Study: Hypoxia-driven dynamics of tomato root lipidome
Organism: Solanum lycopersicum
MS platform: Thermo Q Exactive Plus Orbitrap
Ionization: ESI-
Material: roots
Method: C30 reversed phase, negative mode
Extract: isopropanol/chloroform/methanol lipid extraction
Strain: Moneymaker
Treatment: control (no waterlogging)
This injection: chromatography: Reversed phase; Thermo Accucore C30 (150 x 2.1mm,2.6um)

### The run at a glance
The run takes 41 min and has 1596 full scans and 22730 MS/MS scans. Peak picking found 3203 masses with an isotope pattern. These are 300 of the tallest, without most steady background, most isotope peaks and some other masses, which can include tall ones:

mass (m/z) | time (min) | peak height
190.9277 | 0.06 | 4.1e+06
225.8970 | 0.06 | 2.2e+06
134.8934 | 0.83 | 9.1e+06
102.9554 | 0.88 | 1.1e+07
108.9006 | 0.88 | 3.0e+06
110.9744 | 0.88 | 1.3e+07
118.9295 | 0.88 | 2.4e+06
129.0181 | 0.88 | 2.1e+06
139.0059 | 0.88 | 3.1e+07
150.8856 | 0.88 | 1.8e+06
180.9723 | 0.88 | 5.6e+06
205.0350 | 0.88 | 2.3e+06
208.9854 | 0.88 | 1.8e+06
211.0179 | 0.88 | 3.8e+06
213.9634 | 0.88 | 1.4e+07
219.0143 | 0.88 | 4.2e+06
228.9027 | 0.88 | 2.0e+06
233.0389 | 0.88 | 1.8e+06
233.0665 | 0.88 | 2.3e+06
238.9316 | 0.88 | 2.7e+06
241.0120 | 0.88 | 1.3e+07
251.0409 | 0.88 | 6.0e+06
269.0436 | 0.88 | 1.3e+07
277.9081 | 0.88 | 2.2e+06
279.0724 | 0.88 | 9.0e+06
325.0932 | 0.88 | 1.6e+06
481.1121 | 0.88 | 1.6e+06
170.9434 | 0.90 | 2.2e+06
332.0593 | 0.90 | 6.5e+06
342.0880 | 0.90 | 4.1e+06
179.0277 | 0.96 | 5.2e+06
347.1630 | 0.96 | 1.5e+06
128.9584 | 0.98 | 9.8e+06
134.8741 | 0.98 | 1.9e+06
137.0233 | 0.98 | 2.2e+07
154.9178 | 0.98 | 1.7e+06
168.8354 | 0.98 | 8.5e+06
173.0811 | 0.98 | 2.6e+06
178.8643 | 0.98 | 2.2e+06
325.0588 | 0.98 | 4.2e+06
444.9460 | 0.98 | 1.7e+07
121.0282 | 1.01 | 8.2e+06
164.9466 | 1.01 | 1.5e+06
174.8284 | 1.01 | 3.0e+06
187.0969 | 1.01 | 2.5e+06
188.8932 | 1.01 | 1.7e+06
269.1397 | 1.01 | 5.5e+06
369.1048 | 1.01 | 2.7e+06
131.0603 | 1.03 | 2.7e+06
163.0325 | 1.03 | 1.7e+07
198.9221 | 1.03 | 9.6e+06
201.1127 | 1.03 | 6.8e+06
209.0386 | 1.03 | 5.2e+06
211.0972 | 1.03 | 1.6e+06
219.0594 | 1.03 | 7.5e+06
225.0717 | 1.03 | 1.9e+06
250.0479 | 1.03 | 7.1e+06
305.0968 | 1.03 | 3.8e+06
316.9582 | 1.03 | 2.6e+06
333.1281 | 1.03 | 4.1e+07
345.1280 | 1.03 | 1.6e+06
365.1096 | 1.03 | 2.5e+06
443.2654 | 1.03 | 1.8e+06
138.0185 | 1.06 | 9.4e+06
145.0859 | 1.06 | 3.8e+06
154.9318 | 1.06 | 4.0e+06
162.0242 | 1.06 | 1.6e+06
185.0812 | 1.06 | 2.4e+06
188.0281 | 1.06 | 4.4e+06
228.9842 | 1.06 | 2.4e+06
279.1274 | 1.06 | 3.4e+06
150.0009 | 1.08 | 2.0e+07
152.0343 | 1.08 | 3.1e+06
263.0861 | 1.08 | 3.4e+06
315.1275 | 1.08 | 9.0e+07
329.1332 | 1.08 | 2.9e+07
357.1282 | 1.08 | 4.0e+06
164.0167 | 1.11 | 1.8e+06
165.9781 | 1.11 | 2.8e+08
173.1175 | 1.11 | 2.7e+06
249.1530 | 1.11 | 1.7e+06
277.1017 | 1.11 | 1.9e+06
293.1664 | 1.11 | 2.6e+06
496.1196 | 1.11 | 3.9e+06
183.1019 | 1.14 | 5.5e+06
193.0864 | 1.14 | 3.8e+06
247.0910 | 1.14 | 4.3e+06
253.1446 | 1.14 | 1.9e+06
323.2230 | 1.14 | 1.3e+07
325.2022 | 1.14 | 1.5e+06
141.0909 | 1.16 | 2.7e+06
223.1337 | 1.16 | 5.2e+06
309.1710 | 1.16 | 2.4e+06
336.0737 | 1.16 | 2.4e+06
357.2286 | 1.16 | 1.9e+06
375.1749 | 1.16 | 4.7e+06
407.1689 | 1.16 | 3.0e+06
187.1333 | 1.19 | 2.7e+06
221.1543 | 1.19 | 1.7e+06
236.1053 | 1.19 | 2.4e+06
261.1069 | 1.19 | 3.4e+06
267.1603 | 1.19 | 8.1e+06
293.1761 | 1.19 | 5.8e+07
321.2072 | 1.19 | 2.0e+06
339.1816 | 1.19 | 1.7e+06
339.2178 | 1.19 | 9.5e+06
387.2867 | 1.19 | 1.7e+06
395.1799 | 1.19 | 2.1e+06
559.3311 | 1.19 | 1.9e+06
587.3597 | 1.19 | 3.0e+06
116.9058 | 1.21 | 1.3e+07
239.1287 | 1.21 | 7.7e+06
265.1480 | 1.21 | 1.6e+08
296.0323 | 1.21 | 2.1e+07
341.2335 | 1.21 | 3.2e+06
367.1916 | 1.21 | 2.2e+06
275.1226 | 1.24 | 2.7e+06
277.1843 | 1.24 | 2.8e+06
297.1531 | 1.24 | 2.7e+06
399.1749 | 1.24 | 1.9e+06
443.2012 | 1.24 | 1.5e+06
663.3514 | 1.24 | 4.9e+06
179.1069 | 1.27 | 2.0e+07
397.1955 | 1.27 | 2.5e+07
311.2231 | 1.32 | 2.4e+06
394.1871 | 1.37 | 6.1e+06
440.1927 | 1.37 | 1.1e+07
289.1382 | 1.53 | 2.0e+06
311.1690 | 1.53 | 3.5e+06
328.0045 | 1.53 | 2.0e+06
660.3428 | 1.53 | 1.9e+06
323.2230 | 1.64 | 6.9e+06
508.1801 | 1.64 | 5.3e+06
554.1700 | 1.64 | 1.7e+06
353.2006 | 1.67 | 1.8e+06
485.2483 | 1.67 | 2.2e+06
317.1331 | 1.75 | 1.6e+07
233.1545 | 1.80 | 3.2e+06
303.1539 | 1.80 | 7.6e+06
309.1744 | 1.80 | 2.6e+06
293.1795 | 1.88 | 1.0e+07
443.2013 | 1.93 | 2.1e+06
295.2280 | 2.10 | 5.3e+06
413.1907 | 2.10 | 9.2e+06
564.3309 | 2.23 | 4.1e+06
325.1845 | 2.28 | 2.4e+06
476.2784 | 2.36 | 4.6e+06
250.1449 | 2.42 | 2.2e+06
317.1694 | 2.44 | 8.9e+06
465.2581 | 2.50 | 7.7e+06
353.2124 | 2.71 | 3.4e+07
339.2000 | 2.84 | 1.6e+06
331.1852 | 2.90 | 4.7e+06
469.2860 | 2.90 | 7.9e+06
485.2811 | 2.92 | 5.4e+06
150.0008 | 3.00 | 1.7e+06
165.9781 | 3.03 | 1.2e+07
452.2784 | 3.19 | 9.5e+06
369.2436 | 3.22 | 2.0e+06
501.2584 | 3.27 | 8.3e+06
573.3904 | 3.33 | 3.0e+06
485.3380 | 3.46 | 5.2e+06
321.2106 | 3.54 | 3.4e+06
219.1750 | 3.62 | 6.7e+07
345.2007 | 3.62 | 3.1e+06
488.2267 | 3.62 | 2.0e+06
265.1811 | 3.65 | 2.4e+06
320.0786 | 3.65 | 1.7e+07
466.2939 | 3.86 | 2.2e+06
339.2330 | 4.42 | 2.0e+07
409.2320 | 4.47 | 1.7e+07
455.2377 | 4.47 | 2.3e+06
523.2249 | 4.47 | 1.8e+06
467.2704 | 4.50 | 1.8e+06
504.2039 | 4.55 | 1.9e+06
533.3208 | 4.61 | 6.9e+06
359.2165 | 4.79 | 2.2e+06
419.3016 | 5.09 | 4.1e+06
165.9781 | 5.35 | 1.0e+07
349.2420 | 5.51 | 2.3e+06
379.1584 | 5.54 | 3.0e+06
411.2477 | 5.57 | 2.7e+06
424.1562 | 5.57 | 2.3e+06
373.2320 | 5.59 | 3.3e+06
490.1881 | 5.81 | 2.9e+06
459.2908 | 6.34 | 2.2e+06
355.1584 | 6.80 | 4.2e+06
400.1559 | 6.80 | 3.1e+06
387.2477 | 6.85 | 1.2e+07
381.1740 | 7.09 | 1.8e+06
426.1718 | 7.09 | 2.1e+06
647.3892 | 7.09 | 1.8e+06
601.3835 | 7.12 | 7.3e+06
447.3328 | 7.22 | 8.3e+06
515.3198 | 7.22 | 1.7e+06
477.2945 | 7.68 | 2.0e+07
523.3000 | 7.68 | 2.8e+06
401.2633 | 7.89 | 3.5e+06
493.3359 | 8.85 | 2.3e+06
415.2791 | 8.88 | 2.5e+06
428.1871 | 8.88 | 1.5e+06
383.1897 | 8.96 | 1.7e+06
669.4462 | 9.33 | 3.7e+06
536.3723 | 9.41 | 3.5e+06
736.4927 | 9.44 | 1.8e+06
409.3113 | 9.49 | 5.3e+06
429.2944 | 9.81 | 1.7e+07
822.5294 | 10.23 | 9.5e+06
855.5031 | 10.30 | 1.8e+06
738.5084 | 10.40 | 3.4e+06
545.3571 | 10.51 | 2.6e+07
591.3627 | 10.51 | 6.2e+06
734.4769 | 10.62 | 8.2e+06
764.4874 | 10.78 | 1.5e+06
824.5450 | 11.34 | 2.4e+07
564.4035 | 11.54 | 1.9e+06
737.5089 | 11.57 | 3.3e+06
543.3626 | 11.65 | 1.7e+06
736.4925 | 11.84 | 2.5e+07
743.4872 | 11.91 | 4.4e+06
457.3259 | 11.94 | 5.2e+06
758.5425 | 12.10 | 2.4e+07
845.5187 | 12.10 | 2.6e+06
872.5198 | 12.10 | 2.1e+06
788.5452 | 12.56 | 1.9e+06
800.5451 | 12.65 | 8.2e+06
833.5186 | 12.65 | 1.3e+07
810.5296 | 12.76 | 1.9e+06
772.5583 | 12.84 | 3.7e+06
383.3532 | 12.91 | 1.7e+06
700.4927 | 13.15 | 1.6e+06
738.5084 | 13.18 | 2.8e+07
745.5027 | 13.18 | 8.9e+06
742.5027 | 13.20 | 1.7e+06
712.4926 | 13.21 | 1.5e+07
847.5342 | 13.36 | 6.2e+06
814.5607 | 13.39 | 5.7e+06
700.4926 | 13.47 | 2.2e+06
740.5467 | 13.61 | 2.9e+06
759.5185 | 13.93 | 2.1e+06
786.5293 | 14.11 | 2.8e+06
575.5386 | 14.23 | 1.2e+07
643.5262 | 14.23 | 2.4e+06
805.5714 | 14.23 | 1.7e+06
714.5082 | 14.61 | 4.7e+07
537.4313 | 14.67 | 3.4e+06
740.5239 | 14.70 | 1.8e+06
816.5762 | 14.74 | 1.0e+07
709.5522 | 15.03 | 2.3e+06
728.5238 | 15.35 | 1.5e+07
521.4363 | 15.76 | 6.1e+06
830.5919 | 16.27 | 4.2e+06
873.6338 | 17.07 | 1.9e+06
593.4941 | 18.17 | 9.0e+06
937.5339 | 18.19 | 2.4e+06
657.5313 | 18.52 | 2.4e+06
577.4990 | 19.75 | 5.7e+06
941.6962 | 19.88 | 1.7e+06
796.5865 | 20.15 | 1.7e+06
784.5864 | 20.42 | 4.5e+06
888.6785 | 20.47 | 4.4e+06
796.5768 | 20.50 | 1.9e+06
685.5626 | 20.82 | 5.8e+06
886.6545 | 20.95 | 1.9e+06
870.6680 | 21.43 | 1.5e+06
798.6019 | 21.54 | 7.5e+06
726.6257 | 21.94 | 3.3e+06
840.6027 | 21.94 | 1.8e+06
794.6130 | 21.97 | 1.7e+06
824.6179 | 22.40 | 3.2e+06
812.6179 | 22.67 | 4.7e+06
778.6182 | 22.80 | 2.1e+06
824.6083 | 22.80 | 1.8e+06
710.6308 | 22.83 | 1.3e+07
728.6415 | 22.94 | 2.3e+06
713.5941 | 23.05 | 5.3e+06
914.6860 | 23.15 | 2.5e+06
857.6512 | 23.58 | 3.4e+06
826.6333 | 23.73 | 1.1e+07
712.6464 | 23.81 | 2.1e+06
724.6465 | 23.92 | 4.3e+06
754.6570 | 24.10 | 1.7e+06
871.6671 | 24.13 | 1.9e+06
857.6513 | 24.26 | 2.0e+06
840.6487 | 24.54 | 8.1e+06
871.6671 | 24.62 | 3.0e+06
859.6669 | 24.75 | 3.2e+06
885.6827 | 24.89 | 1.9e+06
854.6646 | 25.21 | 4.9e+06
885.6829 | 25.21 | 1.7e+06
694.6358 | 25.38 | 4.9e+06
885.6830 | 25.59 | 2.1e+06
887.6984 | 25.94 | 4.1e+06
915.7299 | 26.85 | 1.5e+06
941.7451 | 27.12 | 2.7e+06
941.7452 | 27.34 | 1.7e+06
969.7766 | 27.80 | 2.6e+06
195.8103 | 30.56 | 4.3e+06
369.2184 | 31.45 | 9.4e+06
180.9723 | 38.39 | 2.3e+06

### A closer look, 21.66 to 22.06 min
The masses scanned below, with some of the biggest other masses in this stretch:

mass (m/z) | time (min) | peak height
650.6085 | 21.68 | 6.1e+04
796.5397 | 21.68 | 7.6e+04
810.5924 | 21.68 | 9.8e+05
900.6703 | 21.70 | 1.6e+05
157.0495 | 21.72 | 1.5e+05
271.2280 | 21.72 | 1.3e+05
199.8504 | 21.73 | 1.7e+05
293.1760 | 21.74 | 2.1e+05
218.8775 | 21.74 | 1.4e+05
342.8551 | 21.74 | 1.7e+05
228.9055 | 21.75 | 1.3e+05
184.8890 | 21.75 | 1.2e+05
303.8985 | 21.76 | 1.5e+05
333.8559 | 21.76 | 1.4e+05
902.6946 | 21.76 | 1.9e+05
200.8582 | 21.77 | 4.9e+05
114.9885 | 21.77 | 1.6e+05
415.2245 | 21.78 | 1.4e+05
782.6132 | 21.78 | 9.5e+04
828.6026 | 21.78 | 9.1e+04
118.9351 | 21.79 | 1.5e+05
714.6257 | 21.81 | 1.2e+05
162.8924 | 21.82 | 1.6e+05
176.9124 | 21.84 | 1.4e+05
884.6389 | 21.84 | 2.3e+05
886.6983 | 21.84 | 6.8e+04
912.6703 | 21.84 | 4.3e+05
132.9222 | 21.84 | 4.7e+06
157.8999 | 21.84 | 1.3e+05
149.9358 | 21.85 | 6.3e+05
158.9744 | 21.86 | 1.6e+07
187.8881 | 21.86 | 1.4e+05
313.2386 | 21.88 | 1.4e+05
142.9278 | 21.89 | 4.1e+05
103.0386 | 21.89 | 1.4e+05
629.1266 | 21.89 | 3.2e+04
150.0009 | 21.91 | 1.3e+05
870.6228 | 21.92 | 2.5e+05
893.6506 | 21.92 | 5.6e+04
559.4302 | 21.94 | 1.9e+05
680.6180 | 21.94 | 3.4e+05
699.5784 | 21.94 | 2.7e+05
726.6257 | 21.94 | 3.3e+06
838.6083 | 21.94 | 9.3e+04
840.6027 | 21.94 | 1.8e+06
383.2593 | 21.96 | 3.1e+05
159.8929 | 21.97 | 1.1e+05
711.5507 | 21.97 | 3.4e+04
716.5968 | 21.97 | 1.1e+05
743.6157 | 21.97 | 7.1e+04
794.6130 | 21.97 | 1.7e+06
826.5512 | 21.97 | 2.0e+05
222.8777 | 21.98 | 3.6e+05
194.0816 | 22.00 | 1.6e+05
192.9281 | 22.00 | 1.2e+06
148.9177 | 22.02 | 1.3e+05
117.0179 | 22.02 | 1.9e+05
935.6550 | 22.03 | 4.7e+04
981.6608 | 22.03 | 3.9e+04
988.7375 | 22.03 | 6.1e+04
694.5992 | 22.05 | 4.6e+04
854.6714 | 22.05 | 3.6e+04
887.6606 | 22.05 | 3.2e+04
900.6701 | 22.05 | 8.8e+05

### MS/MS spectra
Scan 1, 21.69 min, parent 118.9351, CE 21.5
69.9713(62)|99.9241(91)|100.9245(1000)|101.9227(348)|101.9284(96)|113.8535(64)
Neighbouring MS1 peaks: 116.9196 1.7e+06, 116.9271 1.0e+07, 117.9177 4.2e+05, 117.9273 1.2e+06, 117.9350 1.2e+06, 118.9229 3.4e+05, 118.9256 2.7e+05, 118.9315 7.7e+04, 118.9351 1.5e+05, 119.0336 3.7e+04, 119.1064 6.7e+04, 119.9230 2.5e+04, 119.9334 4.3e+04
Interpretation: Likely inorganic or metal-containing ion. (p = 0.80) The spectrum may be mixed.

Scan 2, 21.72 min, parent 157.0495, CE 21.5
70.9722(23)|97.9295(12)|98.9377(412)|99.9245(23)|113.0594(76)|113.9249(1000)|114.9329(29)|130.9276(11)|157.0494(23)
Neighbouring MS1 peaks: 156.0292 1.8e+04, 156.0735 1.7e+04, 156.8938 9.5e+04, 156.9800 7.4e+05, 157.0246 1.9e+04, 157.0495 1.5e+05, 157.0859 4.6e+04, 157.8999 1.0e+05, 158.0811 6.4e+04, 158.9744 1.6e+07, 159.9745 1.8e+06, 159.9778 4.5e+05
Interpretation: Likely inorganic or metal-containing ion. (p = 0.80) The spectrum may be mixed.

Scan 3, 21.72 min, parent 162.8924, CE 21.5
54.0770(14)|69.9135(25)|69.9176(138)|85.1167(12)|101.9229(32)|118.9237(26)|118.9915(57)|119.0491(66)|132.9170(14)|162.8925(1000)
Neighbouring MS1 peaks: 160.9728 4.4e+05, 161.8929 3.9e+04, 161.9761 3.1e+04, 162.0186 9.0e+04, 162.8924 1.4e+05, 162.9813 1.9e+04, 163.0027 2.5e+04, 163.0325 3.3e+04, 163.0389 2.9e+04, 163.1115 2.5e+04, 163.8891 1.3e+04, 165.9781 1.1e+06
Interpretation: Likely inorganic or metal-containing ion. A better scan would help confirm this. (p = 0.78) The spectrum may be mixed.

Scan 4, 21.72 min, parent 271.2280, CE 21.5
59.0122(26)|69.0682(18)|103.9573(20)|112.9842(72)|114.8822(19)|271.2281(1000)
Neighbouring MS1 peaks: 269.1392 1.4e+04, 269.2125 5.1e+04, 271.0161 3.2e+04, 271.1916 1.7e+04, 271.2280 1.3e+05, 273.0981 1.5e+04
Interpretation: Tentative composition C16H31O3-.

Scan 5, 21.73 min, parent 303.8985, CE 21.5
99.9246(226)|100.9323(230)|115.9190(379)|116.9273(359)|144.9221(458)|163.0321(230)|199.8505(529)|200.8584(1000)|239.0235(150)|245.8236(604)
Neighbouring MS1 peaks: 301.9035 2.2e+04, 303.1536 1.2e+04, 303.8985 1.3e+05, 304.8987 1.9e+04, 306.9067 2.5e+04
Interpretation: Likely inorganic or metal-containing ion. (p = 0.80)

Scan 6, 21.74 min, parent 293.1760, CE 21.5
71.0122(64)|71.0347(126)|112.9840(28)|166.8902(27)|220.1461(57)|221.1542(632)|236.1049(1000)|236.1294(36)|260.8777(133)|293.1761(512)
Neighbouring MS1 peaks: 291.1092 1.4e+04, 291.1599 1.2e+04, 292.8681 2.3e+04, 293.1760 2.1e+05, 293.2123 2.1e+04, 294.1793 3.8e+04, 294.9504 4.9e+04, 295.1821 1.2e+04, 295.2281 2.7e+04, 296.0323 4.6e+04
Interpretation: Ion C17H25O4-, likely [M-H]- of C17H26O4; structure open. (p = 0.99).
Structure candidates for C17H26O4 [M-H]-, most likely first: 37% CC(C)(C)C1=CC(O)(CCC(=O)O)C=C(C(C)(C)C)C1=O; 4% CCOC(=O)C1=CC(O)(C(C)(C)C)C(=O)C(C(C)(C)C)=C1; 4% (3,5-ditert-butyl-4-hydroxyphenyl) 3-hydroxypropanoate, CC(C)(C)c1cc(OC(=O)CCO)cc(C(C)(C)C)c1O; 55% something else
Peaks: 221.1542: C14H21O2- (loss of C3H4O2); 236.1049: C13H16O4-•; 293.1761: C17H25O4- (precursor)

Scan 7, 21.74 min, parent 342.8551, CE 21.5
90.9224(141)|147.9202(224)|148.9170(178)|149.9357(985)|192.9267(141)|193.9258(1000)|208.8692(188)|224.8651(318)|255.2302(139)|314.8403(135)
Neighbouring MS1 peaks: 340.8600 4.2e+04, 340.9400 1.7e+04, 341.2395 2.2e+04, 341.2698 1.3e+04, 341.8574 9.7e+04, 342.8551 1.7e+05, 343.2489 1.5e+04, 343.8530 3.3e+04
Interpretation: Likely inorganic or metal-containing ion. (p = 0.80)

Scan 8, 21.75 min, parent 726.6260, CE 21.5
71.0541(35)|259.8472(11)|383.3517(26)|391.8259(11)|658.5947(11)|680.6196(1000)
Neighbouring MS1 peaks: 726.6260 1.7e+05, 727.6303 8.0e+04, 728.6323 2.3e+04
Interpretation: Ion formula C43H84NO7-; adduct and structure open. (p = 0.97). Class: Sphingolipids.
Peaks: 680.6196: C42H82NO5- (loss of CH2O2)

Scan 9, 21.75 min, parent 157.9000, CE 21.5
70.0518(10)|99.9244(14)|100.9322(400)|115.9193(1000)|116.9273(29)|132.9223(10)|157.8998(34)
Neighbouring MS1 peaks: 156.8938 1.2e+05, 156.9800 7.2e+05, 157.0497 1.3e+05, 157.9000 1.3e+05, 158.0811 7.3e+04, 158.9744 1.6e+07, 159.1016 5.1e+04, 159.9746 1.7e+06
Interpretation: Likely inorganic or metal-containing ion. (p = 0.80)

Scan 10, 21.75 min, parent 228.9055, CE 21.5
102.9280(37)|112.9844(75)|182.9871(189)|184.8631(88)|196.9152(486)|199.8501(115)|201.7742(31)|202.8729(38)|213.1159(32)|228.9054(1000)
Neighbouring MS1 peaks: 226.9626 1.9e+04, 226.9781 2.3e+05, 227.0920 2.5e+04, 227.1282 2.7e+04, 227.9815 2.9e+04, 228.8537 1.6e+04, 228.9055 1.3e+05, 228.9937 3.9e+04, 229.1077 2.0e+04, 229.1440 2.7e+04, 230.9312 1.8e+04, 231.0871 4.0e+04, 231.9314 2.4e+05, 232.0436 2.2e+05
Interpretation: Likely inorganic or metal-containing ion. (p = 0.80)

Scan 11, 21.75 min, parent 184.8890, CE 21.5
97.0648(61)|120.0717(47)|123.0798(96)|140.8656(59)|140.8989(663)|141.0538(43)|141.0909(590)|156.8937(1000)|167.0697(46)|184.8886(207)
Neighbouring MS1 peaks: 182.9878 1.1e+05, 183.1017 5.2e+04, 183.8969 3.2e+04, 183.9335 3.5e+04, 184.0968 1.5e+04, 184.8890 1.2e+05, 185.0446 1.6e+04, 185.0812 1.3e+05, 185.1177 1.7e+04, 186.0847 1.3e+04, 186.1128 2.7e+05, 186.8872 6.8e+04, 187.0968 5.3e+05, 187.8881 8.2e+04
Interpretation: Likely inorganic or metal-containing ion. A better scan would help confirm this. (p = 0.78) The spectrum may be mixed.

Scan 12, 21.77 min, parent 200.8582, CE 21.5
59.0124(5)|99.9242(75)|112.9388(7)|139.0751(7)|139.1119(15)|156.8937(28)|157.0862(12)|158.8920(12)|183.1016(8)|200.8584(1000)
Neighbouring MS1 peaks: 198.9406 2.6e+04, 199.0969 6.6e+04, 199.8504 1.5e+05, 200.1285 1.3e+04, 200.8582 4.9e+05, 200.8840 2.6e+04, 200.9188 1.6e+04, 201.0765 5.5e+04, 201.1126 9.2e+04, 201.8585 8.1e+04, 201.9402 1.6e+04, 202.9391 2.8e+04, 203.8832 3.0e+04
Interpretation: Likely inorganic or metal-containing ion. (p = 0.80)

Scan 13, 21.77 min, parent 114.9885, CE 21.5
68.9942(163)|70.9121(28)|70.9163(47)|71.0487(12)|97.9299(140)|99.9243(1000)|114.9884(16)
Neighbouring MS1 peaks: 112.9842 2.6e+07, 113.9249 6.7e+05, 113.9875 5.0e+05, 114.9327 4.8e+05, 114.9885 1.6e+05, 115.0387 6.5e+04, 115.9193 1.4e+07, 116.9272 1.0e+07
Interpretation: Likely inorganic or metal-containing ion. A better scan would help confirm this. (p = 0.78) The spectrum may be mixed.

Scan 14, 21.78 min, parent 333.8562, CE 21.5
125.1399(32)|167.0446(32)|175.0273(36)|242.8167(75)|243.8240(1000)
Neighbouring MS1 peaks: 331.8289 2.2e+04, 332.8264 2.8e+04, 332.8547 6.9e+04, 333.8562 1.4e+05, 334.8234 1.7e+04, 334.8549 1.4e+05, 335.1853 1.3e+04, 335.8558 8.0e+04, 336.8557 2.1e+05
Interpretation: Likely inorganic or metal-containing ion. (p = 0.65)

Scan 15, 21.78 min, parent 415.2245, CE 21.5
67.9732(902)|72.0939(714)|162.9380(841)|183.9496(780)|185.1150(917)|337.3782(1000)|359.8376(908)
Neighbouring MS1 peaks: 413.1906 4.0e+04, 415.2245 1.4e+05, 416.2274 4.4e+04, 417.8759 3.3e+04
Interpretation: Tentative composition C23H31N2O5-. This ion alone may not settle the call. Much of the strong signal is not assigned to this ion.

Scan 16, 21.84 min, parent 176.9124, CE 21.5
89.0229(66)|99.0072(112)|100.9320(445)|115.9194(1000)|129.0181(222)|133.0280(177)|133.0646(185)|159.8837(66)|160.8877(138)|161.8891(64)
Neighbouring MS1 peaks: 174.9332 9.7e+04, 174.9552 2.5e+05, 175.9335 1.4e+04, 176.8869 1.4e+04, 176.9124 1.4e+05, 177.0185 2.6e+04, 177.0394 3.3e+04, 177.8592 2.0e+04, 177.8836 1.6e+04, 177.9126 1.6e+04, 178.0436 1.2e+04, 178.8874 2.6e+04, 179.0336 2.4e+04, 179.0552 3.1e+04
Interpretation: Likely inorganic or metal-containing ion. (p = 0.80)

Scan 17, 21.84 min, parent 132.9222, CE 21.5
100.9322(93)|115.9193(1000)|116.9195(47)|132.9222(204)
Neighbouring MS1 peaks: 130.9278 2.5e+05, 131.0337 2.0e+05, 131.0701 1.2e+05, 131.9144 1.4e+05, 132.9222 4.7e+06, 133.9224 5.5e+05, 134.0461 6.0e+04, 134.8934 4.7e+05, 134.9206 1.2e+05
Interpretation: Likely inorganic or metal-containing ion. A better scan would help confirm this. (p = 0.78)

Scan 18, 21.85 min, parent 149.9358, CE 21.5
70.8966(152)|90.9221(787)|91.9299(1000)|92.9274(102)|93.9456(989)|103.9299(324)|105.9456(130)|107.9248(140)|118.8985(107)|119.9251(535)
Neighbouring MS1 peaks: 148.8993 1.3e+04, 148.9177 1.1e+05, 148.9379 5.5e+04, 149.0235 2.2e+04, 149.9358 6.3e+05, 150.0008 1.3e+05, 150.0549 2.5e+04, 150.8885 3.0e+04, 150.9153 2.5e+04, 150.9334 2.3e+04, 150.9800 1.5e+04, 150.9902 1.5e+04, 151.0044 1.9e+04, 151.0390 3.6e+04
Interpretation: Likely inorganic or metal-containing ion. (p = 0.80)

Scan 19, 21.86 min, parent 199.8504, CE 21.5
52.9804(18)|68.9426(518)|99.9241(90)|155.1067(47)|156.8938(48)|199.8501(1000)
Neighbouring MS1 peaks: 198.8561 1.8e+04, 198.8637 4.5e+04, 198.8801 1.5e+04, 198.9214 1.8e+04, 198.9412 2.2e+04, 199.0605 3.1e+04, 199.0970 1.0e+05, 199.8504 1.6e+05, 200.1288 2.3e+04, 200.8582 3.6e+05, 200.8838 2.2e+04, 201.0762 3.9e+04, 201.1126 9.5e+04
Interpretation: Likely inorganic or metal-containing ion. (p = 0.65)

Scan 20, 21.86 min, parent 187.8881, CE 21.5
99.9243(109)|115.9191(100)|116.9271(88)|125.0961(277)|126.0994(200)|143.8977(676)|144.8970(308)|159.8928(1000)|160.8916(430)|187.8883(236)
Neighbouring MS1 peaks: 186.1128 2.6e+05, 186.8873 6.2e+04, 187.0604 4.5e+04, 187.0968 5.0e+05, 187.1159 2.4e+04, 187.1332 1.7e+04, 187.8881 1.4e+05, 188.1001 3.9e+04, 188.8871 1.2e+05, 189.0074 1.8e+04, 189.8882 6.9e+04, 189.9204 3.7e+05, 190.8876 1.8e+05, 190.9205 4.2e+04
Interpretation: Likely inorganic or metal-containing ion. (p = 0.80)

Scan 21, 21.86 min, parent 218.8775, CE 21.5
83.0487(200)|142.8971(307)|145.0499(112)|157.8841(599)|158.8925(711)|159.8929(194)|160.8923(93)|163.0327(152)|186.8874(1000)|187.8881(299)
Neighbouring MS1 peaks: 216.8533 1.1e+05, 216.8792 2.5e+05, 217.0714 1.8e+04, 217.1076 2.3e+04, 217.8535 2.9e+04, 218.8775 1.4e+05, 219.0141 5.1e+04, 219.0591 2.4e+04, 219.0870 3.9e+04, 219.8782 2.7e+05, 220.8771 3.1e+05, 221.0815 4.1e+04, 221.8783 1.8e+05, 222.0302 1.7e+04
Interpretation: Likely inorganic or metal-containing ion. (p = 0.80)

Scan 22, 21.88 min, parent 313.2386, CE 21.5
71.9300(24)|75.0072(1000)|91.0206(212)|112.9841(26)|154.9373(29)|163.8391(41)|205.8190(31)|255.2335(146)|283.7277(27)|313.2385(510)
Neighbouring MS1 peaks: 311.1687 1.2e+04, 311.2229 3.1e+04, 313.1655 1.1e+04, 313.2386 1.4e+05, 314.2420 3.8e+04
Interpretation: Ion C18H33O4-, likely [M-H]- of C18H34O4; structure open. Much of the strong signal is not assigned to this ion.

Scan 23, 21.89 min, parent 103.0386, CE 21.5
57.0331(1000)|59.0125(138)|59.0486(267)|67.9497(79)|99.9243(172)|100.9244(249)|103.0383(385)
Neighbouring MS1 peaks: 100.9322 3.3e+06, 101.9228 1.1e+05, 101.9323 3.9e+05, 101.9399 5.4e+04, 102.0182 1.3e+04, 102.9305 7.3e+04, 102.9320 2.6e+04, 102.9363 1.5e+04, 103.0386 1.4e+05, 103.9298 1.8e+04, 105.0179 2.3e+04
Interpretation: Mass differences fit CO2 to 59.0486, CH2O2 to 57.0331.

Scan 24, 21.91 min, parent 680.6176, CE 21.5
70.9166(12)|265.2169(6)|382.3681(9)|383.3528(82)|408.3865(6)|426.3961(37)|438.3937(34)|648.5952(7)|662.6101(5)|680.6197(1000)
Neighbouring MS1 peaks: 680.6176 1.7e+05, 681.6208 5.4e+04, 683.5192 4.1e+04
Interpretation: Elutes with scan 8, and the two masses fit one molecule, C42H83NO5, as [M+HCOO]- there and [M-H]- here. The ion is then C42H82NO5-.
Peaks: 265.2169: C17H29O2-; 382.3681: C24H48NO2-; 383.3528: C24H47O3-; 426.3961: C26H52NO3-; 648.5952: C41H78NO4- (loss of CH4O); 662.6101: C42H80NO4- (loss of H2O); 680.6197: C42H82NO5- (precursor)

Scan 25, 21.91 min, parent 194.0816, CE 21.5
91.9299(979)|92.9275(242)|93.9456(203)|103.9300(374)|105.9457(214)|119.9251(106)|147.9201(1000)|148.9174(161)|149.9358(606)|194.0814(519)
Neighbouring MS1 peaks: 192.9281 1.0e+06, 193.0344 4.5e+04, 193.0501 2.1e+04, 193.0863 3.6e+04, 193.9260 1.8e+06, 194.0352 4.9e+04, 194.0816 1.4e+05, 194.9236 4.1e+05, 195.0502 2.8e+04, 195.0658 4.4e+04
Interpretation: Likely inorganic or metal-containing ion. (p = 0.80) The spectrum may be mixed.

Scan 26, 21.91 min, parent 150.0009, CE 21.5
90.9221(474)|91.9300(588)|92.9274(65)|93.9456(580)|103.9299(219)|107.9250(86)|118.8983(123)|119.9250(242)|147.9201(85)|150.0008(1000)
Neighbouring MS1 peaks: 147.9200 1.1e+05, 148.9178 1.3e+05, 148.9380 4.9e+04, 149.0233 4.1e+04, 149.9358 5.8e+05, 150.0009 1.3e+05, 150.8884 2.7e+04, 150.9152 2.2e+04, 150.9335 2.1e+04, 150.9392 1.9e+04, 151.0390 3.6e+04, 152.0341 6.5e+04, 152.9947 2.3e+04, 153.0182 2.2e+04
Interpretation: Likely inorganic or metal-containing ion. (p = 0.80) The spectrum may be mixed.

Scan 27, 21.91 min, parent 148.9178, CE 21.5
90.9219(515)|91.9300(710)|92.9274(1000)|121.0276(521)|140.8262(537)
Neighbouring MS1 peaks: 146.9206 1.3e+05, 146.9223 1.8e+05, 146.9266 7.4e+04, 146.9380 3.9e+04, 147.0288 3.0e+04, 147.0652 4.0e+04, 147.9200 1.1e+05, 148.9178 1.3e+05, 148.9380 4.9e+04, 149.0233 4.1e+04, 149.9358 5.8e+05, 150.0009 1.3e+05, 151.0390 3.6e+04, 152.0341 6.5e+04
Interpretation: Likely inorganic or metal-containing ion. (p = 0.80)

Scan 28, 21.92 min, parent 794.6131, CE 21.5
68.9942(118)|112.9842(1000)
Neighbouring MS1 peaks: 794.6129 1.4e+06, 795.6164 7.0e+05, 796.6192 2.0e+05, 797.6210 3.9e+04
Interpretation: Elutes with scan 8, and the two masses fit one molecule, C42H83NO5, as [M+HCOO]- there and [M+HCOO+HCOONa]- here. So this ion is probably C44H85NNaO9-.

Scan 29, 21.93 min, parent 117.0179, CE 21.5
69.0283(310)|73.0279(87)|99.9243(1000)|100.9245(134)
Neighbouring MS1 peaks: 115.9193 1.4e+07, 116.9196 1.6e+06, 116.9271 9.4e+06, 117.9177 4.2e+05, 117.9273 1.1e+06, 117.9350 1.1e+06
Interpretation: Likely inorganic or metal-containing ion. A better scan would help confirm this. (p = 0.78) The spectrum may be mixed.

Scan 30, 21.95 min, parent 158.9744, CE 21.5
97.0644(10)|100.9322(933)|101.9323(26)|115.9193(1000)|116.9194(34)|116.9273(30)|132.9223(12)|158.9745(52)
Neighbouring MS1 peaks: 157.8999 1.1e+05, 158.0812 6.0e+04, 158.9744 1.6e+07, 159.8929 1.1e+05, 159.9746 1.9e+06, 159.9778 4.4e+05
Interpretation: Likely inorganic or metal-containing ion. (p = 0.80)

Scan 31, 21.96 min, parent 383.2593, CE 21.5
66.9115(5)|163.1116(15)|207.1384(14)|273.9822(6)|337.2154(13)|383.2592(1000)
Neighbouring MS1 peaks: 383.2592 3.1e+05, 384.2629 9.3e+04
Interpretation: Tentative composition C25H35O3-.

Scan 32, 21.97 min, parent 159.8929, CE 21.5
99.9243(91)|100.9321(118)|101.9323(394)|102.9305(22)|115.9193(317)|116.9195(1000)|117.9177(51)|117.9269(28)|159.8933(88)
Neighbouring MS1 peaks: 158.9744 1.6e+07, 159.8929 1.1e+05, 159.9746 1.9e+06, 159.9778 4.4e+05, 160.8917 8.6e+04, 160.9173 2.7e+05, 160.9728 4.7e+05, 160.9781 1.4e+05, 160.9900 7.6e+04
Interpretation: Likely inorganic or metal-containing ion. (p = 0.80) The spectrum may be mixed.

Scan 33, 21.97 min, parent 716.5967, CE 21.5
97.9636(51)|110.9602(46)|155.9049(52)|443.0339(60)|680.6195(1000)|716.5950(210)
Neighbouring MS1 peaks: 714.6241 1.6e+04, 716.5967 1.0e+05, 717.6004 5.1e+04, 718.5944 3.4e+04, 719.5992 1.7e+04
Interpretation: This mass peaks at the same time as that of scan 8, and together they fit one molecule, C42H83NO5, as [M+HCOO]- there and [M+Cl]- here. Likely the lipid Cer 42:1;O4 (C42H83NO5, [M+Cl]-). This ion alone may not settle the call. (p = 0.86).
Peaks: 680.6195: C42H82NO5- (loss of HCl); 716.5950: C42H83ClNO5- (precursor)

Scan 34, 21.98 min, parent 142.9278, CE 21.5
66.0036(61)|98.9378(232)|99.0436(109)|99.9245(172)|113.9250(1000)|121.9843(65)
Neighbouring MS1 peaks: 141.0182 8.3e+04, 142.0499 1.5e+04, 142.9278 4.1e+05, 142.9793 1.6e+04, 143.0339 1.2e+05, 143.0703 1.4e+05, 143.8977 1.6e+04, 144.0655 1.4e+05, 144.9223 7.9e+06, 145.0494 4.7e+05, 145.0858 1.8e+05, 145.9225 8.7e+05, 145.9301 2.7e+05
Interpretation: Likely inorganic or metal-containing ion. (p = 0.80)

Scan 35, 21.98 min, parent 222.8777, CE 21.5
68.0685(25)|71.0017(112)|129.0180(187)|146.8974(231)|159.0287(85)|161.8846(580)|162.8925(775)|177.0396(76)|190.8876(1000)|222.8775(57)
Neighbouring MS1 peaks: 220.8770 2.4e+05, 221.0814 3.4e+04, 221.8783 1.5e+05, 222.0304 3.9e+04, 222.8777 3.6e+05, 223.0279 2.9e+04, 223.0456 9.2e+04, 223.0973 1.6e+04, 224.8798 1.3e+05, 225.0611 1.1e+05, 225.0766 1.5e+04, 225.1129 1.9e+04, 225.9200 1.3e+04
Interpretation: Likely inorganic or metal-containing ion. (p = 0.80)

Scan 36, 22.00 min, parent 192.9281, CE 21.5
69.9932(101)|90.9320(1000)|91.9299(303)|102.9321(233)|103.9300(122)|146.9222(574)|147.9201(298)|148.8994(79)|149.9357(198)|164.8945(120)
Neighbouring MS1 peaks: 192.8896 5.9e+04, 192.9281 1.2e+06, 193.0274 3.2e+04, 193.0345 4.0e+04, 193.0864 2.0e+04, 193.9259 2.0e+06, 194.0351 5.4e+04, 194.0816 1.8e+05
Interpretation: Likely inorganic or metal-containing ion. (p = 0.80)

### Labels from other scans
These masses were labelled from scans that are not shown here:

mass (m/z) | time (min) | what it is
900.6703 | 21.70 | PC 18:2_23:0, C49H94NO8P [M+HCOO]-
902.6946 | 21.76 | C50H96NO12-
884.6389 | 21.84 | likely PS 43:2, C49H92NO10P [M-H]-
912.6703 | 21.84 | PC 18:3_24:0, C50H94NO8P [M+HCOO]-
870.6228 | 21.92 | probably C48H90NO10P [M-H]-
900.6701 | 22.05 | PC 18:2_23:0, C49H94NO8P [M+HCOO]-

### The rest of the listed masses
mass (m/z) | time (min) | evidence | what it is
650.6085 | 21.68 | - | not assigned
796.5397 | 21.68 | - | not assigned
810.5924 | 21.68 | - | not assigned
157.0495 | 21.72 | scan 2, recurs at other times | probably an inorganic or metal-containing ion (perhaps background, or a peak's tail)
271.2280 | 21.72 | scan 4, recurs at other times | tentatively C16H31O3- (perhaps background, or a peak's tail)
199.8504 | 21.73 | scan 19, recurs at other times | probably an inorganic or metal-containing ion (perhaps background, or a peak's tail)
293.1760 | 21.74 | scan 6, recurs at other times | probably C17H26O4 [M-H]- (perhaps background, or a peak's tail)
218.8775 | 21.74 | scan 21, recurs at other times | probably an inorganic or metal-containing ion (perhaps background, or a peak's tail)
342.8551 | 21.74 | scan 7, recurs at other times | probably an inorganic or metal-containing ion (perhaps background, or a peak's tail)
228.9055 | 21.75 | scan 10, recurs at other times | probably an inorganic or metal-containing ion (perhaps background, or a peak's tail)
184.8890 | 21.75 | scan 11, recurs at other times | probably an inorganic or metal-containing ion (perhaps background, or a peak's tail)
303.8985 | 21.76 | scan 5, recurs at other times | probably an inorganic or metal-containing ion (perhaps background, or a peak's tail)
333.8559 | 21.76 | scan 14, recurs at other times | probably an inorganic or metal-containing ion (perhaps background, or a peak's tail)
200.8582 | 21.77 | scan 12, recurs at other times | probably an inorganic or metal-containing ion (perhaps background, or a peak's tail)
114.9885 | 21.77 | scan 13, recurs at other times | probably an inorganic or metal-containing ion (perhaps background, or a peak's tail)
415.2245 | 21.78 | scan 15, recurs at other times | tentatively C23H31N2O5- (the spectrum may be mixed) (perhaps background, or a peak's tail)
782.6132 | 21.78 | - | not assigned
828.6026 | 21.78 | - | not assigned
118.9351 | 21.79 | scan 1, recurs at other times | probably an inorganic or metal-containing ion (perhaps background, or a peak's tail)
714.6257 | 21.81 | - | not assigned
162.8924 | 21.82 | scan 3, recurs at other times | probably an inorganic or metal-containing ion (perhaps background, or a peak's tail)
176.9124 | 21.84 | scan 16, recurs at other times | probably an inorganic or metal-containing ion (perhaps background, or a peak's tail)
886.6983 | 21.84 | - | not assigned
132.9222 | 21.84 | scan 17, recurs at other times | probably an inorganic or metal-containing ion (perhaps background, or a peak's tail)
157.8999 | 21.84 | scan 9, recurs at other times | probably an inorganic or metal-containing ion (perhaps background, or a peak's tail)
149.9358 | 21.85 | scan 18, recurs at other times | probably an inorganic or metal-containing ion (perhaps background, or a peak's tail)
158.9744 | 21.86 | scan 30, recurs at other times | probably an inorganic or metal-containing ion (perhaps background, or a peak's tail)
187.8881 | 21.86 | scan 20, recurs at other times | probably an inorganic or metal-containing ion (perhaps background, or a peak's tail)
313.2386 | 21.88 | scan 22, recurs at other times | probably C18H34O4 [M-H]- (the spectrum may be mixed) (perhaps background, or a peak's tail)
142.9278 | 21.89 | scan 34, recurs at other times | probably an inorganic or metal-containing ion (perhaps background, or a peak's tail)
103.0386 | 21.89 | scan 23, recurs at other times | not assigned (perhaps background, or a peak's tail)
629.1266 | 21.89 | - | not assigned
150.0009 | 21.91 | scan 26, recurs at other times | probably an inorganic or metal-containing ion (perhaps background, or a peak's tail)
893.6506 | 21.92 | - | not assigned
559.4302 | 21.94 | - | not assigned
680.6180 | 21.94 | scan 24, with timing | probably [M-H]- of the molecule that gives 716.5968 (likely Cer 42:1;O4)
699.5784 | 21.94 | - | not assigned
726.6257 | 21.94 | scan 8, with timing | probably [M+HCOO]- of the molecule that gives 716.5968 (likely Cer 42:1;O4)
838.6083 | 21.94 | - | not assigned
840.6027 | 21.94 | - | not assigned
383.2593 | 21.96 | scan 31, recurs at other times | tentatively C25H35O3- (perhaps background, or a peak's tail)
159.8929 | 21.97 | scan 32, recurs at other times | probably an inorganic or metal-containing ion (perhaps background, or a peak's tail)
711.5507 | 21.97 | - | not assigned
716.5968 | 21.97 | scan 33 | likely Cer 42:1;O4, C42H83NO5 [M+Cl]-
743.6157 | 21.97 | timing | probably [M+NO3]- of the molecule that gives 716.5968 (likely Cer 42:1;O4)
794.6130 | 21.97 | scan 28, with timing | probably C44H85NNaO9-, though it may just be [M+CF3COO]- of the molecule that gives 716.5968 (likely Cer 42:1;O4)
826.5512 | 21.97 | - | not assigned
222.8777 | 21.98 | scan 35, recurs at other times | probably an inorganic or metal-containing ion (perhaps background, or a peak's tail)
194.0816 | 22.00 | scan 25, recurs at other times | probably an inorganic or metal-containing ion (perhaps background, or a peak's tail)
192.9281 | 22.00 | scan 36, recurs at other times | probably an inorganic or metal-containing ion (perhaps background, or a peak's tail)
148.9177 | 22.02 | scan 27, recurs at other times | probably an inorganic or metal-containing ion (perhaps background, or a peak's tail)
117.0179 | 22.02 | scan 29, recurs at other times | probably an inorganic or metal-containing ion (perhaps background, or a peak's tail)
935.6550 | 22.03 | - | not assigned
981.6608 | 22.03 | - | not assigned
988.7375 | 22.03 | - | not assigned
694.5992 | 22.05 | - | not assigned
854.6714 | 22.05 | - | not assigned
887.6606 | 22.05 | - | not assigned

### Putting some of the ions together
- At 21.97 min, 4 masses probably come from one molecule, likely Cer 42:1;O4 (C42H83NO5): 716.5968 [M+Cl]-, 680.6180 [M-H]-, 726.6257 [M+HCOO]- and 743.6157 [M+NO3]-.